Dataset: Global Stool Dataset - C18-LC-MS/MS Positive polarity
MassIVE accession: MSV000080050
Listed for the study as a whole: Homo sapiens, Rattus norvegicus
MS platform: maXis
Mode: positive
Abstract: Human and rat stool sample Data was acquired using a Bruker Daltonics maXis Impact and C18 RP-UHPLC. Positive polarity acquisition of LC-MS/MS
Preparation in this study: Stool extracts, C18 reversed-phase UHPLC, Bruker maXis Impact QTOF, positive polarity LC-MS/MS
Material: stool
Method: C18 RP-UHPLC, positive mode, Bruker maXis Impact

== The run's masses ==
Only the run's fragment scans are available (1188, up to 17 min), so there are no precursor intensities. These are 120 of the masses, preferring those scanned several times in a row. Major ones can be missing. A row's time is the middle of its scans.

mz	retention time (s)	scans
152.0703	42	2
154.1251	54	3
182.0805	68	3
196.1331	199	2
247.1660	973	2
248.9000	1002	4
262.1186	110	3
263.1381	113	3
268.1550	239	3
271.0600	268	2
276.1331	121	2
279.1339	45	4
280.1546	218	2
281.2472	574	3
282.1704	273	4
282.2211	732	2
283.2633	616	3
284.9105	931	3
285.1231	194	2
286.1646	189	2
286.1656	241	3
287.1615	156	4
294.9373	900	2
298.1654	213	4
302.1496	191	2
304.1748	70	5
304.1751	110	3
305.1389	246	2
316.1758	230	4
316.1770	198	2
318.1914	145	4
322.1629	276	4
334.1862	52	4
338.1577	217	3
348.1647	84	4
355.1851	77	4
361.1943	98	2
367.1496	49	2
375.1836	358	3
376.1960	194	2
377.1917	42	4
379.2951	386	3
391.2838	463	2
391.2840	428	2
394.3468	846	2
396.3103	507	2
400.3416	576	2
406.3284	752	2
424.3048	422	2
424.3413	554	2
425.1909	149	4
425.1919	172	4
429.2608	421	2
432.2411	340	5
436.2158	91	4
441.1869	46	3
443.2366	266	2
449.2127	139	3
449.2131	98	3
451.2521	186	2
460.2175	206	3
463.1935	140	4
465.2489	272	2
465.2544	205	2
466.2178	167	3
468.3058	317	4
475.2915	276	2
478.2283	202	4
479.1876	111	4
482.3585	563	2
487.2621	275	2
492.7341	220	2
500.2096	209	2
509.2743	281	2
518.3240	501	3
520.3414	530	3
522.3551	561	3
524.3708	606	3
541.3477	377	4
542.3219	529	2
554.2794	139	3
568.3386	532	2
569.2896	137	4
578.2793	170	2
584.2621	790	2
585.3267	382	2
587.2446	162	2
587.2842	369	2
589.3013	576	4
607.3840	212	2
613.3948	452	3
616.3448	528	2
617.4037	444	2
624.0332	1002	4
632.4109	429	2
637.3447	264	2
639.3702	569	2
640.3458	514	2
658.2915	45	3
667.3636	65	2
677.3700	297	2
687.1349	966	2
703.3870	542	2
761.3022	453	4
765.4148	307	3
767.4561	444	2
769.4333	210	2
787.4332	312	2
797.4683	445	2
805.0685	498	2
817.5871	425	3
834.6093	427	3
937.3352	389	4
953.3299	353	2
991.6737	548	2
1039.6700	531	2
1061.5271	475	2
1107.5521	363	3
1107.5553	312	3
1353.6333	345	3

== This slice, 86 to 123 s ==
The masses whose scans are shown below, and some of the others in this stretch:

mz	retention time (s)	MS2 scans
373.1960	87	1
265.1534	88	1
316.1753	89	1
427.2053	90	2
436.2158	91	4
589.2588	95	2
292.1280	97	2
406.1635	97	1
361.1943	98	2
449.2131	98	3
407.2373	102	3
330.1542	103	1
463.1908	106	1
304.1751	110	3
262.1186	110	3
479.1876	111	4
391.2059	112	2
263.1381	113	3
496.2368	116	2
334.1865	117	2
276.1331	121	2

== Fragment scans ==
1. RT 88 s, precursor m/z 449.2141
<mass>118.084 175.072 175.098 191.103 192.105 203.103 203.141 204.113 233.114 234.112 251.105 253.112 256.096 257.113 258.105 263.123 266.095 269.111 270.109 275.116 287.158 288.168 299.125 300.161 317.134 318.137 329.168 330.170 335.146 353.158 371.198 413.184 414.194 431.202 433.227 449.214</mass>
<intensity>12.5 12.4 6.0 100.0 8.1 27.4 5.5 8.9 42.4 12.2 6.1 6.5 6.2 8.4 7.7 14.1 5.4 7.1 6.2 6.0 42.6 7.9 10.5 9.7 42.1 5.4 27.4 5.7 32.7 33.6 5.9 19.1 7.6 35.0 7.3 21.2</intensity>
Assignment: Ion formula probably C20H29N6O6+.
Assigned peaks:
- 175.072 = C7H7N6+
- 175.098 = C9H11N4+
- 191.103 = C8H11N6+
- 204.113 = C11H14N3O+
- 233.114 = C10H13N6O+
- 234.112 = C13H16NO3+
- 253.112 = C7H17N4O6+
- 256.096 = C15H14NO3+
- 263.123 = C10H19N2O6+
- 275.116 = C18H15N2O+
- 299.125 = C14H15N6O2+
- 317.134 = C14H17N6O3+
- 335.146 = C14H19N6O4+
- 431.202 = C20H27N6O5+
- 449.214 = precursor
Possible structures for C20H28N6O6 [M+H]+ (probability):
- O=C(CNc1nc(NC2CC2)c2ncn(C3C=CC(CO)C3)c2n1)C(O)C(O)C(O)CO (in silico), p=0.12
- something else, p=0.88

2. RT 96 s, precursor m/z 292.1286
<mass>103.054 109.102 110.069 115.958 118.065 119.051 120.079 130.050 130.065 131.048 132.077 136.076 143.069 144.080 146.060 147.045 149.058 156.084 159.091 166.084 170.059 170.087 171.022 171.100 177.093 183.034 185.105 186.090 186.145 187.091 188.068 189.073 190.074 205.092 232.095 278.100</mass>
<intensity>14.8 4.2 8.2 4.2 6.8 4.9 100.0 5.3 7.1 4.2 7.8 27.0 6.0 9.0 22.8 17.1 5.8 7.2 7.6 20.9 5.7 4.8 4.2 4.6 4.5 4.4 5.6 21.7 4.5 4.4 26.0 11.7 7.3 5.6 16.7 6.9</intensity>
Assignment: Composition C14H18N3O4+; not identified further. A better scan would help confirm this.

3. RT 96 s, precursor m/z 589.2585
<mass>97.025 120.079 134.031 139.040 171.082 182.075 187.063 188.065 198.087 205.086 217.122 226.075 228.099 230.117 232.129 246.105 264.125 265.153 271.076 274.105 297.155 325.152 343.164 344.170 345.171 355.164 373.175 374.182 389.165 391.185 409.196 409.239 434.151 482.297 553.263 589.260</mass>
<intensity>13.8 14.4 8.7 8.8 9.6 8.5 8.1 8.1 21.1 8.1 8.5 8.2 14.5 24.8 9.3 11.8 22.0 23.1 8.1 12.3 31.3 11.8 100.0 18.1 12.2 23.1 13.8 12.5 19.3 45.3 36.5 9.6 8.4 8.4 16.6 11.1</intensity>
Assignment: Neutral losses: C6H12O6 to 409.196, C12H20O10 to 265.153. No formula scored well. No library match.

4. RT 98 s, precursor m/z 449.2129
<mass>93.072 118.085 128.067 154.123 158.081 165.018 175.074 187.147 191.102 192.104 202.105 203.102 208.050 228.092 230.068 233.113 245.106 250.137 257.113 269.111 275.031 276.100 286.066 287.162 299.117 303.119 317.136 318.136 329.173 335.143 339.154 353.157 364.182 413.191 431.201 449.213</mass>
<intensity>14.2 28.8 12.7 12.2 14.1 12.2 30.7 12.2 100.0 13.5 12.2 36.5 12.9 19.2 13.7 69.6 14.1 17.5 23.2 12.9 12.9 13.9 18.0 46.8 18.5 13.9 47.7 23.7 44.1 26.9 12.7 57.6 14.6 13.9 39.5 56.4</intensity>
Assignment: Ion formula probably C20H29N6O6+.
Assigned peaks:
- 118.085 = C5H12NO2+
- 158.081 = C7H12NO3+
- 165.018 = C8H5O4+
- 175.074 = C9H9N3O+•
- 187.147 = C14H19+
- 203.102 = C8H15N2O4+
- 230.068 = C12H10N2O3+•
- 245.106 = C17H13N2+
- 269.111 = C10H15N5O4+•
- 286.066 = C8H10N6O6+•
- 299.117 = C18H13N5+•
- 303.119 = C13H15N6O3+
- 318.136 = C18H16N5O+
- 353.157 = C14H21N6O5+
- 364.182 = C16H24N6O4+•
- 413.191 = C20H25N6O4+
- 431.201 = C20H27N6O5+
- 449.213 = precursor
Possible structures for C20H28N6O6 [M+H]+ (probability):
- O=C(CNc1nc(NC2CC2)c2ncn(C3C=CC(CO)C3)c2n1)C(O)C(O)C(O)CO (in silico), p=0.12
- Nc1nc(NC2CC2)c2ncn(C3C=CC(COC4OC(CO)C(O)C(O)C4O)C3)c2n1 (in silico), p=0.03
- something else, p=0.85

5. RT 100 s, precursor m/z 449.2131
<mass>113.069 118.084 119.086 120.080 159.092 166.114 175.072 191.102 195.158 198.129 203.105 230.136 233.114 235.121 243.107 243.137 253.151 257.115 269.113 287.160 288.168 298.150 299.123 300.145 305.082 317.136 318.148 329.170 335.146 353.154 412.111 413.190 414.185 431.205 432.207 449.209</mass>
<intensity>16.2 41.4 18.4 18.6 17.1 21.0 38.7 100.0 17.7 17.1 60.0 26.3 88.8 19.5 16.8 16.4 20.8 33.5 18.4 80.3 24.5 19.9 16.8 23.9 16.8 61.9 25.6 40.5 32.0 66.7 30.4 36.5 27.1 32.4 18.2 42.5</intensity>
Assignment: Neutral losses: 2 H2O to 413.190, C6H10O5 to 287.160. By mass alone: 120.080 C8H10N+. Often a marker: 120.080 (phenylalanine immonium); isomers are possible. No formula scored well. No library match.

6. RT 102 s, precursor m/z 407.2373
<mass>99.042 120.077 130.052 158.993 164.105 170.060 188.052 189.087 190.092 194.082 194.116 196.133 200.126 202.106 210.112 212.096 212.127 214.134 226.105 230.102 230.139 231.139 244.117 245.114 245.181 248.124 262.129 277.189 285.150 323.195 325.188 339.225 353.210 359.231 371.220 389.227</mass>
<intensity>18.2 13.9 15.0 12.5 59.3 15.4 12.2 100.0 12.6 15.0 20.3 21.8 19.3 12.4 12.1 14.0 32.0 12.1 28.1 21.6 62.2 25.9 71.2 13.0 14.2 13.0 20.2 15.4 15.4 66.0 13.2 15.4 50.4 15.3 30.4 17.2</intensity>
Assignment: Ion formula probably C18H35N2O8+. A better scan would help confirm this.
Assigned peaks:
- 130.052 = C8H6N2+•
- 158.993 = C5H3O6+
- 170.060 = C11H8NO+
- 189.087 = C7H13N2O4+
- 194.116 = C11H16NO2+
- 196.133 = C11H18NO2+
- 202.106 = C9H16NO4+
- 210.112 = C11H16NO3+
- 212.127 = C11H18NO3+
- 214.134 = C15H18O+•
- 230.102 = C10H16NO5+
- 230.139 = C11H20NO4+
- 244.117 = C11H18NO5+
- 245.114 = C10H17N2O5+
- 262.129 = C11H20NO6+
- 277.189 = C16H25N2O2+
- 323.195 = C17H27N2O4+
- 325.188 = C17H27NO5+•
- 389.227 = C18H33N2O7+

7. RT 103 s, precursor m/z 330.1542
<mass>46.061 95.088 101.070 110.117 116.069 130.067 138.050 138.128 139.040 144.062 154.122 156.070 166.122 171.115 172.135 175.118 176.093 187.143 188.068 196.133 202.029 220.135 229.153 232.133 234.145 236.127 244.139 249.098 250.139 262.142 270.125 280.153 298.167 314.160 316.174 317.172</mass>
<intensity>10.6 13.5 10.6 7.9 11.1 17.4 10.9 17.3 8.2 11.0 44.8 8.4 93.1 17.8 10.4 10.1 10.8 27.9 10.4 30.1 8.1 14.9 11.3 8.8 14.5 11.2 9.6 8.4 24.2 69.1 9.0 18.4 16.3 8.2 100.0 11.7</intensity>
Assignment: Neutral losses: C6H8O6 to 154.122. By mass alone: 154.122 C9H16NO+, 101.070 C4H9N2O+. No formula scored well. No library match.

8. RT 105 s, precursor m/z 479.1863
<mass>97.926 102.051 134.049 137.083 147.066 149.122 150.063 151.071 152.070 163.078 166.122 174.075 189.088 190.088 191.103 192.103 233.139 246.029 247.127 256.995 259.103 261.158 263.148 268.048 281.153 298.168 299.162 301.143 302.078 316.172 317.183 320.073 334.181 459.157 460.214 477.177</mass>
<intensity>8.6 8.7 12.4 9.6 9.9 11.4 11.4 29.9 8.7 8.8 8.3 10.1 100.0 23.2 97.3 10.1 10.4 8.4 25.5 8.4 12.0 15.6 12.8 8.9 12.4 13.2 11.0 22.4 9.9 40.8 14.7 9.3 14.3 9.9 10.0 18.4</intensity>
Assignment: Ion formula probably C20H27N6O8+. A better scan would help confirm this.
Assigned peaks:
- 147.066 = C7H7N4+
- 151.071 = C4H11N2O4+
- 152.070 = C8H10NO2+
- 166.122 = C10H16NO+
- 174.075 = C7H12NO4+
- 189.088 = C8H9N6+
- 247.127 = C10H19N2O5+
- 259.103 = C9H15N4O5+
- 263.148 = C12H23O6+
- 298.168 = C18H22N2O2+•

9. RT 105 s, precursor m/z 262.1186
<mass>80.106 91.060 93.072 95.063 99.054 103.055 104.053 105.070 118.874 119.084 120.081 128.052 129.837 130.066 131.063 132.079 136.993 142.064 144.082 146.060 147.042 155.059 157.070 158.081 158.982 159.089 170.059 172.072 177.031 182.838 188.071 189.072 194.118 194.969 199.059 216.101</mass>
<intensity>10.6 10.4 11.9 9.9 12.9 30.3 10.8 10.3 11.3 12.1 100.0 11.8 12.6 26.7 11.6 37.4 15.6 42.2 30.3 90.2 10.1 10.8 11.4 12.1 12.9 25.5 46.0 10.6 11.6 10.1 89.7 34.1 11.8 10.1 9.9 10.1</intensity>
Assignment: Likely formula C13H15N3O3 ([M+H]+, ion C13H16N3O3+). Likely class: Carboxylic acids and derivatives.
Assigned peaks:
- 99.054 = C4H7N2O+
- 105.070 = C8H9+
- 120.081 = C8H10N+
- 130.066 = C9H8N+
- 132.079 = C9H10N+
- 142.064 = C10H8N+
- 146.060 = C9H8NO+
- 147.042 = C7H5N3O+•
- 158.081 = C7H12NO3+
- 170.059 = C11H8NO+
- 172.072 = C6H10N3O3+
- 188.071 = C11H10NO2+
- 194.118 = C11H16NO2+
Possible structures for C13H15N3O3 [M+H]+ (probability):
- Glycyl-tryptophan, NCC(=O)NC(Cc1c[nH]c2ccccc12)C(=O)O, p=0.44
- 3-(1H-indol-3-yl)-2-(methylcarbamoylamino)propanoic acid, CNC(=O)NC(Cc1c[nH]c2ccccc12)C(=O)O, p=0.11
- something else, p=0.45

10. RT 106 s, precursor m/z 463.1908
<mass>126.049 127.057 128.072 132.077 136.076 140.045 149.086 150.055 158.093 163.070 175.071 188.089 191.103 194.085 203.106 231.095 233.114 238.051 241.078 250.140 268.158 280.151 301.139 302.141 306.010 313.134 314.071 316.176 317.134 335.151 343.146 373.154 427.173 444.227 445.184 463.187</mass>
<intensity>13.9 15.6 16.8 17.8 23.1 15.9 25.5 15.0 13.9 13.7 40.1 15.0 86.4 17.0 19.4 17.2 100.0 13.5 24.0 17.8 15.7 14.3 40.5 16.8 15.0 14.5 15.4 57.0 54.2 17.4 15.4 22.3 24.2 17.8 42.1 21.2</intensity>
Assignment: Neutral losses: C6H10O5 to 301.139. No formula scored well. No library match.

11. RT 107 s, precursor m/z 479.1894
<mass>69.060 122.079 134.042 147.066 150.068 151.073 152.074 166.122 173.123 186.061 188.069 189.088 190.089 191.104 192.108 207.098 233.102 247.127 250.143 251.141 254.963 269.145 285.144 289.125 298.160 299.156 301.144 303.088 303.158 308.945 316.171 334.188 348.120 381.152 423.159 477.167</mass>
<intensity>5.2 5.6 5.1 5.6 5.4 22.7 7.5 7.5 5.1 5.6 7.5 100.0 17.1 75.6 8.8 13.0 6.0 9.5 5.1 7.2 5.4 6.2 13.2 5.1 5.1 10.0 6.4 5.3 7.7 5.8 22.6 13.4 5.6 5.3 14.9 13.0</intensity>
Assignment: Ion formula probably C20H27N6O8+. A better scan would help confirm this.
Assigned peaks:
- 147.066 = C7H7N4+
- 166.122 = C10H16NO+
- 188.069 = C11H10NO2+
- 189.088 = C8H9N6+
- 191.104 = C8H11N6+
- 250.143 = C14H20NO3+
- 269.145 = C8H21N4O6+
- 289.125 = C9H17N6O5+
- 303.088 = C17H11N4O2+
- 423.159 = C17H23N6O7+

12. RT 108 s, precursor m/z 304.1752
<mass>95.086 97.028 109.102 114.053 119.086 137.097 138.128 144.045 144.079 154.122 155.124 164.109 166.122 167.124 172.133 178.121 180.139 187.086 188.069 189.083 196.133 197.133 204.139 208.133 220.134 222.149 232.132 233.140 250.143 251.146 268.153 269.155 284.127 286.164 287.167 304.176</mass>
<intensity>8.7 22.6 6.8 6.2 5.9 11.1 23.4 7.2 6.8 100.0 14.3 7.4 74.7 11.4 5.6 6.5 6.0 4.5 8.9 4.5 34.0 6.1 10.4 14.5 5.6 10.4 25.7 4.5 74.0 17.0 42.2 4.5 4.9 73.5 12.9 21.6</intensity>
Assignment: Likely formula C14H25NO6 ([M+H]+, ion C14H26NO6+).
Assigned peaks:
- 95.086 = C7H11+
- 97.028 = C5H5O2+
- 119.086 = C9H11+
- 137.097 = C9H13O+
- 138.128 = C9H16N+
- 154.122 = C9H16NO+
- 166.122 = C10H16NO+
- 172.133 = C9H18NO2+
- 178.121 = C11H16NO+
- 188.069 = C11H10NO2+
- 196.133 = C11H18NO2+
- 208.133 = C12H18NO2+
- 222.149 = C13H20NO2+
- 232.132 = C14H18NO2+
- 250.143 = C14H20NO3+
- 268.153 = C14H22NO4+
- 286.164 = C14H24NO5+
- 304.176 = precursor
Possible structures for C14H25NO6 [M+H]+ (probability):
- O=C(O)CC1(CNCC2(O)OCC(O)C2O)CCCCC1 (in silico), p=0.14
- CC(C)CC1CC(=O)N(CC2(O)OCC(O)C(O)C2O)C1, p=0.03
- something else, p=0.83

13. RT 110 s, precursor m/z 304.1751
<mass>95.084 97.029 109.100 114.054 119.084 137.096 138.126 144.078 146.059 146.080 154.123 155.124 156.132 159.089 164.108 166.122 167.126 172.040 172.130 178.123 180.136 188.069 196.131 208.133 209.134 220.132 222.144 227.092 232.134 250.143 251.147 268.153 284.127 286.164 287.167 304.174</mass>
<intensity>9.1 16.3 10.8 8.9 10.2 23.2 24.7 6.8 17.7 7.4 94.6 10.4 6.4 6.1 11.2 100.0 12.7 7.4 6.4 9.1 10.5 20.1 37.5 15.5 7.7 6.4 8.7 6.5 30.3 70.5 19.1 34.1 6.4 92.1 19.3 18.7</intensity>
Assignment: Likely formula C14H25NO6 ([M+H]+, ion C14H26NO6+).
Assigned peaks:
- 95.084 = C7H11+
- 97.029 = C5H5O2+
- 109.100 = C8H13+
- 114.054 = C5H8NO2+
- 119.084 = C9H11+
- 137.096 = C9H13O+
- 138.126 = C9H16N+
- 146.059 = C9H8NO+
- 154.123 = C9H16NO+
- 164.108 = C10H14NO+
- 166.122 = C10H16NO+
- 178.123 = C11H16NO+
- 208.133 = C12H18NO2+
- 220.132 = C13H18NO2+
- 227.092 = C11H15O5+
- 250.143 = C14H20NO3+
- 268.153 = C14H22NO4+
- 286.164 = C14H24NO5+
- 304.174 = precursor
Possible structures for C14H25NO6 [M+H]+ (probability):
- O=C(O)CC1(CNCC2(O)OCC(O)C2O)CCCCC1 (in silico), p=0.14
- CC(C)CC1CC(=O)N(CC2(O)OCC(O)C(O)C2O)C1, p=0.03
- something else, p=0.83

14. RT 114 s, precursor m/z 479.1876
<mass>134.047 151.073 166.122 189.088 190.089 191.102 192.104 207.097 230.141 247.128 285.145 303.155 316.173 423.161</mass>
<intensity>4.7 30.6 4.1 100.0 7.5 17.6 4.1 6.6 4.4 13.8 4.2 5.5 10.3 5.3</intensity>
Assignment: Ion formula probably C20H27N6O8+.
Assigned peaks:
- 166.122 = C10H16NO+
- 189.088 = C8H9N6+
- 207.097 = C7H15N2O5+
- 247.128 = C10H19N2O5+
- 423.161 = C17H23N6O7+

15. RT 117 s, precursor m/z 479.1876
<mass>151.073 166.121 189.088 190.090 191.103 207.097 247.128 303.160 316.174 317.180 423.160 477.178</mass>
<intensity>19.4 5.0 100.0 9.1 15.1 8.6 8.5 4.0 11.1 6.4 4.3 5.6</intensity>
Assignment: Ion formula probably C20H27N6O8+.
Assigned peaks:
- 191.103 = C8H11N6+
- 207.097 = C7H15N2O5+
- 247.128 = C10H19N2O5+
- 423.160 = C17H23N6O7+

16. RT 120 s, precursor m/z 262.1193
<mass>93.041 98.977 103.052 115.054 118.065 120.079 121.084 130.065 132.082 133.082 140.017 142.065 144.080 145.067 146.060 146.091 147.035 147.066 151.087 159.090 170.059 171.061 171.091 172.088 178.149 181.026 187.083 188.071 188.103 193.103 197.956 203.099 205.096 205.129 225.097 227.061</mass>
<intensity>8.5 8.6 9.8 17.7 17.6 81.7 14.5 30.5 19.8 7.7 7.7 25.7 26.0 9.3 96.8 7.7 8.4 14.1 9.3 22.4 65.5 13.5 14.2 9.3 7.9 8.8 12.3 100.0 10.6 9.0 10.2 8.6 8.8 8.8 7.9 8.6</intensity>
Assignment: [M+H]+ of C13H15N3O3; a weak lead is Glycyl-tryptophan, NCC(=O)NC(Cc1c[nH]c2ccccc12)C(=O)O or something close to it.
Assigned peaks:
- 115.054 = C9H7+
- 118.065 = C8H8N+
- 130.065 = C9H8N+
- 142.065 = C10H8N+
- 144.080 = C10H10N+
- 146.060 = C9H8NO+
- 146.091 = C5H12N3O2+
- 159.090 = C10H11N2+
- 170.059 = C11H8NO+
- 171.091 = C11H11N2+
- 188.071 = C11H10NO2+
- 205.096 = C11H13N2O2+

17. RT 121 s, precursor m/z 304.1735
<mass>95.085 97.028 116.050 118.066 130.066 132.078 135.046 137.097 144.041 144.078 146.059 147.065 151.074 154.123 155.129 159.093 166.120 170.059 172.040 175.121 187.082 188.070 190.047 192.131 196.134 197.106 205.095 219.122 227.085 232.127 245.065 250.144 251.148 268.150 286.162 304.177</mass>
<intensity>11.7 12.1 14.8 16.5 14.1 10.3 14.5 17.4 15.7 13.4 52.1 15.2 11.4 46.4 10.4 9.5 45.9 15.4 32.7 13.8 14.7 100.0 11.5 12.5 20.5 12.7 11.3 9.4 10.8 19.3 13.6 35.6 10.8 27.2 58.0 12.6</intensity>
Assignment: Neutral losses: H2O to 286.162. By mass alone: 154.123 C9H16NO+, 118.066 C8H8N+, 116.050 C8H6N+, 97.028 C5H5O2+, 95.085 C7H11+. No formula scored well. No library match.

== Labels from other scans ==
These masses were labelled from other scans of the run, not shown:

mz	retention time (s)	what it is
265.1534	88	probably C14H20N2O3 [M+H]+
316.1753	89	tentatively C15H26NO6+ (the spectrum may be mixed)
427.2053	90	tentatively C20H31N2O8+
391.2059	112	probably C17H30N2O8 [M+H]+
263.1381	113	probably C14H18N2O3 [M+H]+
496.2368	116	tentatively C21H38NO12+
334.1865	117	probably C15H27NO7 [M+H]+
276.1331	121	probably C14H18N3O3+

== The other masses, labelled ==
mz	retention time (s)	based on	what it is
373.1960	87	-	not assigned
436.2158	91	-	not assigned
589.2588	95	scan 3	not assigned
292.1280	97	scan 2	probably C14H18N3O4+
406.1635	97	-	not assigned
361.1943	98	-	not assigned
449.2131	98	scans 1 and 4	tentatively C20H29N6O6+
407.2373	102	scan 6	tentatively C18H35N2O8+
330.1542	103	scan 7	not assigned
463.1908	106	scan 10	not assigned
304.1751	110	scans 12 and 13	probably C14H25NO6 [M+H]+
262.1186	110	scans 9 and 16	tentatively Glycyl-tryptophan or an isomer, C13H15N3O3 [M+H]+
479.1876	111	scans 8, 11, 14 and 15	tentatively C20H27N6O8+